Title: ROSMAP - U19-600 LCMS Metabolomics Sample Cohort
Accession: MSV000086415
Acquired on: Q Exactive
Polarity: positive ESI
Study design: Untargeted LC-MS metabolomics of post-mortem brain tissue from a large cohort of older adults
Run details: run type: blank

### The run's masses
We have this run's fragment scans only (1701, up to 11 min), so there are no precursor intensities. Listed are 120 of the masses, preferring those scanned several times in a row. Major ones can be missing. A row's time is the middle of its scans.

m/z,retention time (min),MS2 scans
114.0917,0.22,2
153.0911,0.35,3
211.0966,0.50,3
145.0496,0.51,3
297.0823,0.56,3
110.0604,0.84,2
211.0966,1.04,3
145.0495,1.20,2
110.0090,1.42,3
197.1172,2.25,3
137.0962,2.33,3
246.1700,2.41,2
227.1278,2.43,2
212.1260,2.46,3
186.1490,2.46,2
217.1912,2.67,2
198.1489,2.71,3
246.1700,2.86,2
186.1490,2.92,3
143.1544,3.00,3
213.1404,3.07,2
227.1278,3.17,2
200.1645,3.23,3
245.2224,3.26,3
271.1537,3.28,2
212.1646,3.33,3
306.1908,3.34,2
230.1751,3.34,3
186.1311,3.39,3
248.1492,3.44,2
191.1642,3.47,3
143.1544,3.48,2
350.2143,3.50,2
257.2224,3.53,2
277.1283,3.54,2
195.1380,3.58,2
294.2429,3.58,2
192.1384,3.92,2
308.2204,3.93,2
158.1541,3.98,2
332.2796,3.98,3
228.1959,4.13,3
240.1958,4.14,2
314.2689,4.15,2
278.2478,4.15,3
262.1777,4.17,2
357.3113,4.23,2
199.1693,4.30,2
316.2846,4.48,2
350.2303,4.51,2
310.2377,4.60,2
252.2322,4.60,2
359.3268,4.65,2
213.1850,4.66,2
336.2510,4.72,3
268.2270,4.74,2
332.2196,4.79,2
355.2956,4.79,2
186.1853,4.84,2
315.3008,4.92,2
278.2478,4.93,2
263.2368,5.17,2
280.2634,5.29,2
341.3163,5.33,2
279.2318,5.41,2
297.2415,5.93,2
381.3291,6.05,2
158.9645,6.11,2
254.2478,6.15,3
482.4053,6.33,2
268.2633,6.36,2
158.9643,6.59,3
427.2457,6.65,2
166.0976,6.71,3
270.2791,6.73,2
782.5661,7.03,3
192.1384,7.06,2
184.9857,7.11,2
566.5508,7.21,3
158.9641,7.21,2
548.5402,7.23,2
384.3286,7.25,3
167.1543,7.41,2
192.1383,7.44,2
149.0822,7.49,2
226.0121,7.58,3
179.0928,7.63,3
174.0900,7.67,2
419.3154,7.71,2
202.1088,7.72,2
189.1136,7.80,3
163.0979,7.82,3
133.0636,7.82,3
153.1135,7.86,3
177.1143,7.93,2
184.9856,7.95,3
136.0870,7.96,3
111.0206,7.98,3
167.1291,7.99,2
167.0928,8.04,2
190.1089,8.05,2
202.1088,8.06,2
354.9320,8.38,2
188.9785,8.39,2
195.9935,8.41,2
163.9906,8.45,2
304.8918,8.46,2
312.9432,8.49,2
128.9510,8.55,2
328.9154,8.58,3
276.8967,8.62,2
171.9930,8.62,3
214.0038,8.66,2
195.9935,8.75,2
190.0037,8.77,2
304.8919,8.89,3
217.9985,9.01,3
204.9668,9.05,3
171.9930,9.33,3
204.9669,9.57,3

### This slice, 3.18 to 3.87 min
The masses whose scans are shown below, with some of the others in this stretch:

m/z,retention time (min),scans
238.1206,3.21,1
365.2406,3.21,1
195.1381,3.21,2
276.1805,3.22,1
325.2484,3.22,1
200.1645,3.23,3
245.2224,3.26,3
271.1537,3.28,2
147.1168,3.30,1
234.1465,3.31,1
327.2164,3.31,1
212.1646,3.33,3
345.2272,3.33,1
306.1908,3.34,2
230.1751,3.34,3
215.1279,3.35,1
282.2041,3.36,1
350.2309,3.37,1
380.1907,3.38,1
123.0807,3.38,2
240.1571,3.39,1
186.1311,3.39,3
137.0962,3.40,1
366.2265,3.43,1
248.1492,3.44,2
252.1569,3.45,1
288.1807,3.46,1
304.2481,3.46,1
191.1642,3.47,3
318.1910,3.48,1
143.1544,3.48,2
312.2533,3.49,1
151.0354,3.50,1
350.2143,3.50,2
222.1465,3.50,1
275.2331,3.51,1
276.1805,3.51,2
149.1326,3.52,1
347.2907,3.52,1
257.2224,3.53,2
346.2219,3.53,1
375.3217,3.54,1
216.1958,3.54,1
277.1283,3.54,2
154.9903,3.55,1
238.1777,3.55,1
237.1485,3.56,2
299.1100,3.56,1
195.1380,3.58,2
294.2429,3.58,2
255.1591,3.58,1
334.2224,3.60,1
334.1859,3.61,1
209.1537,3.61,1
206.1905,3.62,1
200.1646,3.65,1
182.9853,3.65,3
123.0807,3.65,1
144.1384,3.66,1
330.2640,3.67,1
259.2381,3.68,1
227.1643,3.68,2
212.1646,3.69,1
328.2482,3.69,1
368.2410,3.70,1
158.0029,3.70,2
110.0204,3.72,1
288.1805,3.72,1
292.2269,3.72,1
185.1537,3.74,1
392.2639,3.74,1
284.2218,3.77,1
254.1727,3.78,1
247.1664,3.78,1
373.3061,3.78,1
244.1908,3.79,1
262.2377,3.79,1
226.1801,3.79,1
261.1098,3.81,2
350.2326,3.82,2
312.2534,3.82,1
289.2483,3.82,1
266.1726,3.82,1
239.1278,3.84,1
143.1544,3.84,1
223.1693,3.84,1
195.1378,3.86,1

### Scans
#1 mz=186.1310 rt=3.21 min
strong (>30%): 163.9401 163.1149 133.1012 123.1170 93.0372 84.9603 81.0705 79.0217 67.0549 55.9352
By mass alone: 123.1170 C9H15+, 81.0705 C6H9+. Formula: undetermined. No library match.

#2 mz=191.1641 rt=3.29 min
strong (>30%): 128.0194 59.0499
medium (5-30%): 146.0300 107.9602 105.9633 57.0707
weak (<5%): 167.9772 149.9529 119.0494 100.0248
Likely formula C10H22O3 ([M+H]+, ion C10H23O3+). Class: Organooxygen compounds.
Possible structures for C10H22O3 [M+H]+ (probability):
  27% 1-(1-butoxypropan-2-yloxy)propan-2-ol, CCCCOCC(C)OCC(C)O
  5% 2-(2-butoxypropoxy)propan-1-ol, CCCCOC(C)COC(C)CO
  3% 3-(3-butoxypropoxy)propan-1-ol, CCCCOCCCOCCCO (in silico)
  3% 1-(2-butoxypropoxy)propan-2-ol, CCCCOC(C)COCC(C)O
  62% none of these
Assigned peaks:
  59.0499: C3H7O+
  57.0707: C4H9+

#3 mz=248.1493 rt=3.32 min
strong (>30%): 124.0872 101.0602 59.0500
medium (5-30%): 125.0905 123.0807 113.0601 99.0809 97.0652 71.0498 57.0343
Tentative composition C11H22NO5+. The call may need more than this one scan.
Assigned peaks:
  123.0807: C8H11O+
  113.0601: C6H9O2+
  101.0602: C5H9O2+
  99.0809: C6H11O+
  97.0652: C6H9O+
  71.0498: C4H7O+
  59.0500: C3H7O+
  57.0343: C3H5O+

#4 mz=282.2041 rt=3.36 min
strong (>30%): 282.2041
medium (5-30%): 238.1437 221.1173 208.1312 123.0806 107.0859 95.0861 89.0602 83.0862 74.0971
By mass alone: 89.0602 C4H9O2+, 83.0862 C6H11+, 74.0971 C4H12N+. Formula: undetermined. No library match.

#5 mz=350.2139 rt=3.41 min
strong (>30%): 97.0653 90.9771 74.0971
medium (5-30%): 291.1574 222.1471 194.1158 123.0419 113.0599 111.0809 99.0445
By mass alone: 113.0599 C6H9O2+, 111.0809 C7H11O+, 99.0445 C5H7O2+, 97.0653 C6H9O+. Formula: undetermined. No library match.

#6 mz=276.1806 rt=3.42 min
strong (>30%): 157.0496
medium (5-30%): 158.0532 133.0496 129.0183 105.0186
Composition C13H26NO5+; not identified further. A better scan would help confirm this. Much of the strong signal is not assigned to this ion.

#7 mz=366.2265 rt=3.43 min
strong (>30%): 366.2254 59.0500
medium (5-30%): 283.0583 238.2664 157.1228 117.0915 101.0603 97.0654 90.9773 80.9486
By mass alone: 157.1228 C9H17O2+, 117.0915 C6H13O2+, 101.0603 C5H9O2+, 97.0654 C6H9O+. Formula: undetermined. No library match.

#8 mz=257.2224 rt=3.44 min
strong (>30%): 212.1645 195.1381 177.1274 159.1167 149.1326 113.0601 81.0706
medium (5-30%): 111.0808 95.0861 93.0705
Tentative composition C14H29N2O2+. Another ion of the same compound would help confirm this.
Assigned peaks:
  212.1645: C12H22NO2+ loss of C2H7N
  149.1326: C11H17+
  113.0601: C6H9O2+
  111.0808: C7H11O+
  95.0861: C7H11+
  93.0705: C7H9+
  81.0706: C6H9+

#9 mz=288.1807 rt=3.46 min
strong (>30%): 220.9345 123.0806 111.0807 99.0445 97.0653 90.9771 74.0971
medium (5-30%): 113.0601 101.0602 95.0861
Tentative composition C14H26NO5+.
Assigned peaks:
  123.0806: C8H11O+
  113.0601: C6H9O2+
  111.0807: C7H11O+
  101.0602: C5H9O2+
  99.0445: C5H7O2+
  97.0653: C6H9O+
  95.0861: C7H11+

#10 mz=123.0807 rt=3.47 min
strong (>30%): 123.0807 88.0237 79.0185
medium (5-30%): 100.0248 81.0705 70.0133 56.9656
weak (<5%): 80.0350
Composition C8H11O+; not identified further. Possibly formed in the source.

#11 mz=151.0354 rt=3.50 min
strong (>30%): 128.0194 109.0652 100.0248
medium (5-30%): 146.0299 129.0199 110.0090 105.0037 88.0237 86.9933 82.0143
Likely magnesium adduct ion: MgC5H7N2O2+.

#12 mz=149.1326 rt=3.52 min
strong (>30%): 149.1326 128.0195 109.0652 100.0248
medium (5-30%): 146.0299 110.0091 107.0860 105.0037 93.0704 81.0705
Composition C11H17+; not identified further. Much of the strong signal is not assigned to this ion.

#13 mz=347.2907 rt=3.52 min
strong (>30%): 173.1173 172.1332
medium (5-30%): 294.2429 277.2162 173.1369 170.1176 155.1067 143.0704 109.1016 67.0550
Tentative composition C18H39N2O4+.
Assigned peaks:
  294.2429: C18H32NO2+ loss of 2 H2O + NH3
  173.1173: C9H17O3+
  172.1332: C9H18NO2+
  170.1176: C9H16NO2+
  155.1067: C9H15O2+
  143.0704: C7H11O3+
  109.1016: C8H13+
  67.0550: C5H7+

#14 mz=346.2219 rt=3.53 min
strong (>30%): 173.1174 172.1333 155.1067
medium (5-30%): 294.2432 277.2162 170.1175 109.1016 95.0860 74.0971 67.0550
Tentative composition C17H32NO6+. A better scan would help confirm this.
Possible structures for C17H31NO6 [M+H]+ (probability):
  21% O=C(O)CCCCCCCCCCCCC(=O)NC(CO)C(=O)O
  79% none of these
Assigned peaks:
  173.1174: C9H17O3+
  172.1333: C9H18NO2+
  170.1175: C9H16NO2+
  155.1067: C9H15O2+
  109.1016: C8H13+
  95.0860: C7H11+
  74.0971: C4H12N+
  67.0550: C5H7+

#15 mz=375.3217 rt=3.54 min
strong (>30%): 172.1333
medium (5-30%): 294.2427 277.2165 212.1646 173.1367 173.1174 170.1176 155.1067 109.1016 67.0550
Formula candidates: C20H43N2O4+, score 0.51. Assuming C20H43N2O4+: fragment formulas: 294.2427 C18H32NO2+, 173.1174 C9H17O3+, 172.1333 C9H18NO2+, 170.1176 C9H16NO2+, 155.1067 C9H15O2+, 109.1016 C8H13+, 67.0550 C5H7+. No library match.

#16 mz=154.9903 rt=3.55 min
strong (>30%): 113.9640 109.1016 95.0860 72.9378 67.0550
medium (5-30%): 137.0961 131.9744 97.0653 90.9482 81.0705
Likely iron adduct ion: FeC4H7N2O+.

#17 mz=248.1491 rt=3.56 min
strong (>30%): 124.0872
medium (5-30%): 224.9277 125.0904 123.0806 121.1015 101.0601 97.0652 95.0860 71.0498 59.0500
By mass alone: 124.0872 C6H10N3+, 101.0601 C5H9O2+, 97.0652 C6H9O+, 95.0860 C7H11+, 71.0498 C4H7O+. Formula: undetermined. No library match.

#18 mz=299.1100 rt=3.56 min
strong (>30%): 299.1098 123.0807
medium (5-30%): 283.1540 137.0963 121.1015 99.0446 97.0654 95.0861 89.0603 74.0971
[M+Na]+ of C12H20O7; best candidate, uncertain: Triethyl citrate, CCOC(=O)CC(O)(CC(=O)OCC)C(=O)OCC. Class: Carboxylic acids and derivatives. A better scan would help confirm this.
Possible structures for C12H20O7 [M+Na]+ (probability):
  59% Triethyl citrate, CCOC(=O)CC(O)(CC(=O)OCC)C(=O)OCC
  41% none of these
Assigned peaks:
  299.1098: C12H20NaO7+ (precursor)
  137.0963: C9H13O+
  123.0807: C8H11O+
  121.1015: C9H13+
  99.0446: C5H7O2+
  97.0654: C6H9O+
  95.0861: C7H11+
  89.0603: C4H9O2+

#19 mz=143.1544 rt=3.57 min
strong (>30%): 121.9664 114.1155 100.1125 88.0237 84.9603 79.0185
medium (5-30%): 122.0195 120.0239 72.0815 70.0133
Likely formula C8H18N2 ([M+H]+, ion C8H19N2+). Much of the strong signal is not assigned to this ion.

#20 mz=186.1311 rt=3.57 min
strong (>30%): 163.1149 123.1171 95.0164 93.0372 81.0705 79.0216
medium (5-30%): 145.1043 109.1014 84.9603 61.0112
By mass alone: 123.1171 C9H15+, 109.1014 C8H13+, 81.0705 C6H9+. Formula: undetermined. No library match.

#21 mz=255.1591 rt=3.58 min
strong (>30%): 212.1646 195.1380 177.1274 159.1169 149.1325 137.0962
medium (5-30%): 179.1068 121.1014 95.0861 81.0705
Composition C14H23O4+; not identified further.
Assigned peaks:
  195.1380: C12H19O2+ loss of C2H4O2
  179.1068: C11H15O2+ loss of C3H8O2
  177.1274: C12H17O+ loss of C2H6O3
  159.1169: C12H15+
  149.1325: C11H17+
  137.0962: C9H13O+
  121.1014: C9H13+
  95.0861: C7H11+
  81.0705: C6H9+

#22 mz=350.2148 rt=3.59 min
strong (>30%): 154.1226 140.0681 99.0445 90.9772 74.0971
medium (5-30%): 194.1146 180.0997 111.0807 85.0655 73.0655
By mass alone: 111.0807 C7H11O+, 99.0445 C5H7O2+, 74.0971 C4H12N+. Formula: undetermined. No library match.

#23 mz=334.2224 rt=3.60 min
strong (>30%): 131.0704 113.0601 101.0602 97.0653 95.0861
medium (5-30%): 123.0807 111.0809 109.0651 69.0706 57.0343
Likely formula C16H28O6 ([M+NH4]+, ion C16H32NO6+).
Assigned peaks:
  131.0704: C6H11O3+
  123.0807: C8H11O+
  113.0601: C6H9O2+
  111.0809: C7H11O+
  109.0651: C7H9O+
  101.0602: C5H9O2+
  97.0653: C6H9O+
  95.0861: C7H11+
  69.0706: C5H9+
  57.0343: C3H5O+

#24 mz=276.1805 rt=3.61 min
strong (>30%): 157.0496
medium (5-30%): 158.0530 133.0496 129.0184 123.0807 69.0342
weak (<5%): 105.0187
Tentative composition C13H26NO5+. A better scan would help confirm this. Much of the strong signal is not assigned to this ion.

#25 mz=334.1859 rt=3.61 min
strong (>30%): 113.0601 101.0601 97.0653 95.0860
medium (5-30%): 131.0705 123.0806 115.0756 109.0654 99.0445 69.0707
Likely formula C15H24O7 ([M+NH4]+, ion C15H28NO7+).
Possible structures for C15H24O7 [M+NH4]+ (probability):
  11% CC1(C)OCC(C2OC(C)(C)OC2C2OC(C)(C)OC2=O)O1
  89% none of these
Assigned peaks:
  131.0705: C6H11O3+
  123.0806: C8H11O+
  115.0756: C6H11O2+
  113.0601: C6H9O2+
  109.0654: C7H9O+
  101.0601: C5H9O2+
  99.0445: C5H7O2+
  97.0653: C6H9O+
  95.0860: C7H11+
  69.0707: C5H9+

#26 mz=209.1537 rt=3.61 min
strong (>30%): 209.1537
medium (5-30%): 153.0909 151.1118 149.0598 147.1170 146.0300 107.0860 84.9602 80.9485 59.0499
Likely formula C13H20O2 ([M+H]+, ion C13H21O2+).
Assigned peaks:
  209.1537: C13H21O2+ (precursor)
  153.0909: C9H13O2+ loss of C4H8
  151.1118: C10H15O+ loss of C3H6O
  147.1170: C11H15+ loss of C2H6O2
  107.0860: C8H11+
  59.0499: C3H7O+

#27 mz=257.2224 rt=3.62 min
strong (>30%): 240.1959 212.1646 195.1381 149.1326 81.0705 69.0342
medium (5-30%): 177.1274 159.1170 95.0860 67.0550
Tentative composition C14H29N2O2+.
Assigned peaks:
  240.1959: C14H26NO2+ loss of NH3
  212.1646: C12H22NO2+ loss of C2H7N
  149.1326: C11H17+
  95.0860: C7H11+
  81.0705: C6H9+
  69.0342: C4H5O+
  67.0550: C5H7+

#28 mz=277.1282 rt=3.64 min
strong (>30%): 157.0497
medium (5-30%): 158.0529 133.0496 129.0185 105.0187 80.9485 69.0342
Appears at about the same time as scan 18, and the two masses fit one molecule, C12H20O7, as [M+Na]+ there and [M+H]+ here. [M+H]+ of C12H20O7: Triethyl citrate, CCOC(=O)CC(O)(CC(=O)OCC)C(=O)OCC. Class: Carboxylic acids and derivatives.
Possible structures for C12H20O7 [M+H]+ (probability):
  91% Triethyl citrate, CCOC(=O)CC(O)(CC(=O)OCC)C(=O)OCC
  9% none of these
Assigned peaks:
  157.0497: C7H9O4+
  133.0496: C5H9O4+
  129.0185: C5H5O4+
  105.0187: C3H5O4+
  69.0342: C4H5O+

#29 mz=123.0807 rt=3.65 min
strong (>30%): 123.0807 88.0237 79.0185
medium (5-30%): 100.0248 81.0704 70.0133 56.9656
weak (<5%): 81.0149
Composition C8H11O+; not identified further. Possibly formed in the source.

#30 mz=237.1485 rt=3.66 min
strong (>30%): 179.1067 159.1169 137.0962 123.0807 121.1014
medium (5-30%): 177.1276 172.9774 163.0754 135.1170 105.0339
Composition C14H21O3+; not identified further.
Assigned peaks:
  179.1067: C11H15O2+ loss of C3H6O
  177.1276: C12H17O+ loss of C2H4O2
  163.0754: C10H11O2+ loss of C4H10O
  159.1169: C12H15+ loss of C2H6O3
  137.0962: C9H13O+
  135.1170: C10H15+
  123.0807: C8H11O+
  121.1014: C9H13+
  105.0339: C7H5O+

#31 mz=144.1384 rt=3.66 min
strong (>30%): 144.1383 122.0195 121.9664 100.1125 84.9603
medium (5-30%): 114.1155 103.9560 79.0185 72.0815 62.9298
Likely formula C8H17NO ([M+H]+, ion C8H18NO+). Much of the strong signal is not assigned to this ion.

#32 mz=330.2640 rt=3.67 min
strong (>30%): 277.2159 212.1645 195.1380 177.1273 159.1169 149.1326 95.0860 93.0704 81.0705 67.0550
Tentative composition C18H36NO4+.
Assigned peaks:
  212.1645: C12H22NO2+
  177.1273: C12H17O+
  159.1169: C12H15+
  149.1326: C11H17+
  95.0860: C7H11+
  93.0704: C7H9+
  81.0705: C6H9+
  67.0550: C5H7+

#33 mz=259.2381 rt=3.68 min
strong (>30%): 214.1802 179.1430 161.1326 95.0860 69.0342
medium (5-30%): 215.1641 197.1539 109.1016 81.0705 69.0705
Tentative composition C14H31N2O2+. The call may need more than this one scan.
Assigned peaks:
  214.1802: C12H24NO2+ loss of C2H7N
  109.1016: C8H13+
  95.0860: C7H11+
  81.0705: C6H9+
  69.0705: C5H9+
  69.0342: C4H5O+

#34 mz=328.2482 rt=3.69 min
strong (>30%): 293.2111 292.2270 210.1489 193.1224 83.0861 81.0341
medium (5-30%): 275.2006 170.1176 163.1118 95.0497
Tentative composition C18H34NO4+.
Assigned peaks:
  293.2111: C18H29O3+ loss of H2O + NH3
  292.2270: C18H30NO2+ loss of 2 H2O
  275.2006: C18H27O2+ loss of 2 H2O + NH3
  210.1489: C12H20NO2+
  170.1176: C9H16NO2+
  163.1118: C11H15O+
  95.0497: C6H7O+
  83.0861: C6H11+
  81.0341: C5H5O+

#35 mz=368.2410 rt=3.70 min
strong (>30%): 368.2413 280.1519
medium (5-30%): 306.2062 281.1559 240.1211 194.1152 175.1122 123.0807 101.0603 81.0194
Tentative composition C18H35NNaO5+. Another ion of the same compound would help confirm this.
Assigned peaks:
  368.2413: C18H35NNaO5+ (precursor)
  280.1519: C13H23NNaO4+ loss of C5H12O
  240.1211: C10H19NNaO4+
  194.1152: C9H17NNaO2+
  175.1122: C12H15O+
  123.0807: C8H11O+
  101.0603: C5H9O2+

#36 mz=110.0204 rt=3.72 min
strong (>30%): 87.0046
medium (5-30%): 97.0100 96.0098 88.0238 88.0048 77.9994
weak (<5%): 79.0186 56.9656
Reads as inorganic or metal-containing ion. A better scan would help confirm this.

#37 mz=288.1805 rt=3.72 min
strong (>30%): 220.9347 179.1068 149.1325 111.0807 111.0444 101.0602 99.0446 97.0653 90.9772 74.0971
Tentative composition C14H26NO5+.
Assigned peaks:
  179.1068: C11H15O2+
  149.1325: C11H17+
  111.0807: C7H11O+
  111.0444: C6H7O2+
  101.0602: C5H9O2+
  99.0446: C5H7O2+
  97.0653: C6H9O+

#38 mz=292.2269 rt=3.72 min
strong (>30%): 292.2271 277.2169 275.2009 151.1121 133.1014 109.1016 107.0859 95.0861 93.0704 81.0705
Tentative composition C18H30NO2+.
Assigned peaks:
  292.2271: C18H30NO2+ (precursor)
  275.2009: C18H27O2+ loss of NH3
  151.1121: C10H15O+
  133.1014: C10H13+
  109.1016: C8H13+
  107.0859: C8H11+
  95.0861: C7H11+
  93.0704: C7H9+
  81.0705: C6H9+

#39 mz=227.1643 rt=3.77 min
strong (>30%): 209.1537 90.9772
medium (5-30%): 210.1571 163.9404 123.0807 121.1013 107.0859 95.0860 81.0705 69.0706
Likely formula C13H22O3 ([M+H]+, ion C13H23O3+).
Assigned peaks:
  209.1537: C13H21O2+ loss of H2O
  123.0807: C8H11O+
  121.1013: C9H13+
  107.0859: C8H11+
  95.0860: C7H11+
  81.0705: C6H9+
  69.0706: C5H9+

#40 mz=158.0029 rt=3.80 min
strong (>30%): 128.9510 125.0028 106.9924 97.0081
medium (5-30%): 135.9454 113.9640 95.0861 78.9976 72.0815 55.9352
Formula: undetermined. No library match.

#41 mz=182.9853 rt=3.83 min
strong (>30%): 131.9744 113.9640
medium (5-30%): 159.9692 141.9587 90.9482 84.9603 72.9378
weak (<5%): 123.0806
Reads as inorganic or metal-containing ion.

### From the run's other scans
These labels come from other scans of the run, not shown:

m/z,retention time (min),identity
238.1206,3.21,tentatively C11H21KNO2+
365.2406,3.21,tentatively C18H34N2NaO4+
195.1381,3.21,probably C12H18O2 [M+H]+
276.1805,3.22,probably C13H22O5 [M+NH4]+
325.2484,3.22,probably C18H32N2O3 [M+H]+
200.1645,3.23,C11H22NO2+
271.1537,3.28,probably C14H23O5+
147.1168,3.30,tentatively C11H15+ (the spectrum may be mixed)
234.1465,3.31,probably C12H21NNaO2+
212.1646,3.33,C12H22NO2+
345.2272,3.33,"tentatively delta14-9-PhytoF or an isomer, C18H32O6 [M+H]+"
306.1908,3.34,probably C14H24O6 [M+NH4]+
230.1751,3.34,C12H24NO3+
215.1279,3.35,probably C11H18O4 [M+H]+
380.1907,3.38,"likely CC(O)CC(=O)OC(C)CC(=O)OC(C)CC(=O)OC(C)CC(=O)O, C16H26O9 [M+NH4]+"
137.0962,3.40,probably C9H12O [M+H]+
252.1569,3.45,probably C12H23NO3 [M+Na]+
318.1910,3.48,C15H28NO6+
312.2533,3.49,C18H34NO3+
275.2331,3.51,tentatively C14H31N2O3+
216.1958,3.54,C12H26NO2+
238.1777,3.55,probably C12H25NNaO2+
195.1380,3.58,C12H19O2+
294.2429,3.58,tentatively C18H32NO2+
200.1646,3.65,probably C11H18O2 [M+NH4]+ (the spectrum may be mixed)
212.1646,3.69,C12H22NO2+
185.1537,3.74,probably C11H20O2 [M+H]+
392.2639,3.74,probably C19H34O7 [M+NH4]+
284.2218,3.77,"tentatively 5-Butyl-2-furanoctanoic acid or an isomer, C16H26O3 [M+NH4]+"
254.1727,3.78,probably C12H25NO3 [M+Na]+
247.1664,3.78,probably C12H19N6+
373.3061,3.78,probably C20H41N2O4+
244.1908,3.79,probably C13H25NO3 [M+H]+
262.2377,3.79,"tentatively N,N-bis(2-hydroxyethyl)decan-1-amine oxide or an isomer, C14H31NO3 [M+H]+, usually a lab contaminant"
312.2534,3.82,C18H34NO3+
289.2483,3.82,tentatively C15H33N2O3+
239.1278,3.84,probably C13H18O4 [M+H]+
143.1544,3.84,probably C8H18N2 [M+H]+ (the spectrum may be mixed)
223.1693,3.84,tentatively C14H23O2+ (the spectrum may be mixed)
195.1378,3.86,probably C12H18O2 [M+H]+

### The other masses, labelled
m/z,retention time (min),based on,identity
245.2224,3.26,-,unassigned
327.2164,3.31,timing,probably [M+H-H2O]+ of the molecule that gives 345.2272 (tentatively delta14-9-PhytoF or an isomer)
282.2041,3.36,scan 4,unassigned
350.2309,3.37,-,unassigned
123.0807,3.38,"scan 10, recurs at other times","probably C8H11O+ (perhaps background, or a peak's tail)"
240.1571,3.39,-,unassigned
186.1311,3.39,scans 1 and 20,unassigned
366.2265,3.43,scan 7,unassigned
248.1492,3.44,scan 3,tentatively C11H22NO5+
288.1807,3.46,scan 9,tentatively C14H26NO5+
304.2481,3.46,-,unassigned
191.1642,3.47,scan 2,probably C10H22O3 [M+H]+
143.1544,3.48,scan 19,probably C8H18N2 [M+H]+ (the spectrum may be mixed)
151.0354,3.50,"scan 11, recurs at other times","probably a magnesium adduct ion (perhaps background, or a peak's tail)"
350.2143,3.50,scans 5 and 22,unassigned
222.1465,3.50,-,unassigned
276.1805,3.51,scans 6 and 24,probably C13H26NO5+ (the spectrum may be mixed)
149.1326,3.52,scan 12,probably C11H17+ (the spectrum may be mixed)
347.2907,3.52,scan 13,tentatively C18H39N2O4+
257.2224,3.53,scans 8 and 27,tentatively C14H29N2O2+
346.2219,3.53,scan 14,tentatively C17H32NO6+
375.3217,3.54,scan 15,unassigned
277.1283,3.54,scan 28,"Triethyl citrate, C12H20O7 [M+H]+, usually a lab contaminant"
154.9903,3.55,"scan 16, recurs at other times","probably an iron adduct ion (perhaps background, or a peak's tail)"
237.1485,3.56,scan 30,C14H21O3+
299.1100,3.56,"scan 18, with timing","probably [M+Na]+ of the molecule that gives 277.1283 (Triethyl citrate), usually a lab contaminant"
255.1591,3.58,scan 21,C14H23O4+
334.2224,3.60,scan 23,probably C16H28O6 [M+NH4]+
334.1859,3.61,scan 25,probably C15H24O7 [M+NH4]+
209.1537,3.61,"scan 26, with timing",probably [M+H-H2O]+ of the molecule that gives 227.1643 (C13H22O3)
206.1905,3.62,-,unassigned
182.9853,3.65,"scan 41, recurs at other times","probably an inorganic or metal-containing ion (perhaps background, or a peak's tail)"
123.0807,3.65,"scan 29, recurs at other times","probably C8H11O+ (perhaps background, or a peak's tail)"
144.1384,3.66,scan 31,probably C8H17NO [M+H]+ (the spectrum may be mixed)
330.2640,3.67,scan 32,tentatively C18H36NO4+
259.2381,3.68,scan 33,tentatively C14H31N2O2+
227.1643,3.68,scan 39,probably C13H22O3 [M+H]+
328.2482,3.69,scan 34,tentatively C18H34NO4+
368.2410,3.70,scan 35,tentatively C18H35NNaO5+
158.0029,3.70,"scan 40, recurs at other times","unassigned (perhaps background, or a peak's tail)"
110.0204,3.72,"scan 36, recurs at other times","probably an inorganic or metal-containing ion (perhaps background, or a peak's tail)"
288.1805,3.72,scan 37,tentatively C14H26NO5+
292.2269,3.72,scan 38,tentatively C18H30NO2+
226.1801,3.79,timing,probably [M+H-H2O]+ of the molecule that gives 244.1908 (C13H25NO3)
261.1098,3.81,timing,probably [M+Na]+ of the molecule that gives 239.1278 (C13H18O4)
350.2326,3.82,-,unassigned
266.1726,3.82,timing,probably [M+Na]+ of the molecule that gives 244.1908 (C13H25NO3)

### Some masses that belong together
- At 3.33 min, 2 masses probably come from one molecule, tentatively delta14-9-PhytoF or an isomer (C18H32O6): 345.2272 [M+H]+ and 327.2164 [M+H-H2O]+.
- At 3.54 min, 2 masses probably come from one molecule, Triethyl citrate (C12H20O7), usually a lab contaminant: 277.1283 [M+H]+ and 299.1100 [M+Na]+.
- At 3.68 min, 2 masses probably come from one molecule, C13H22O3: 227.1643 [M+H]+ and 209.1537 [M+H-H2O]+.
- At 3.79 min, 3 masses probably come from one molecule, C13H25NO3: 244.1908 [M+H]+, 266.1726 [M+Na]+ and 226.1801 [M+H-H2O]+.
- At 3.84 min, 2 masses probably come from one molecule, C13H18O4: 239.1278 [M+H]+ and 261.1098 [M+Na]+.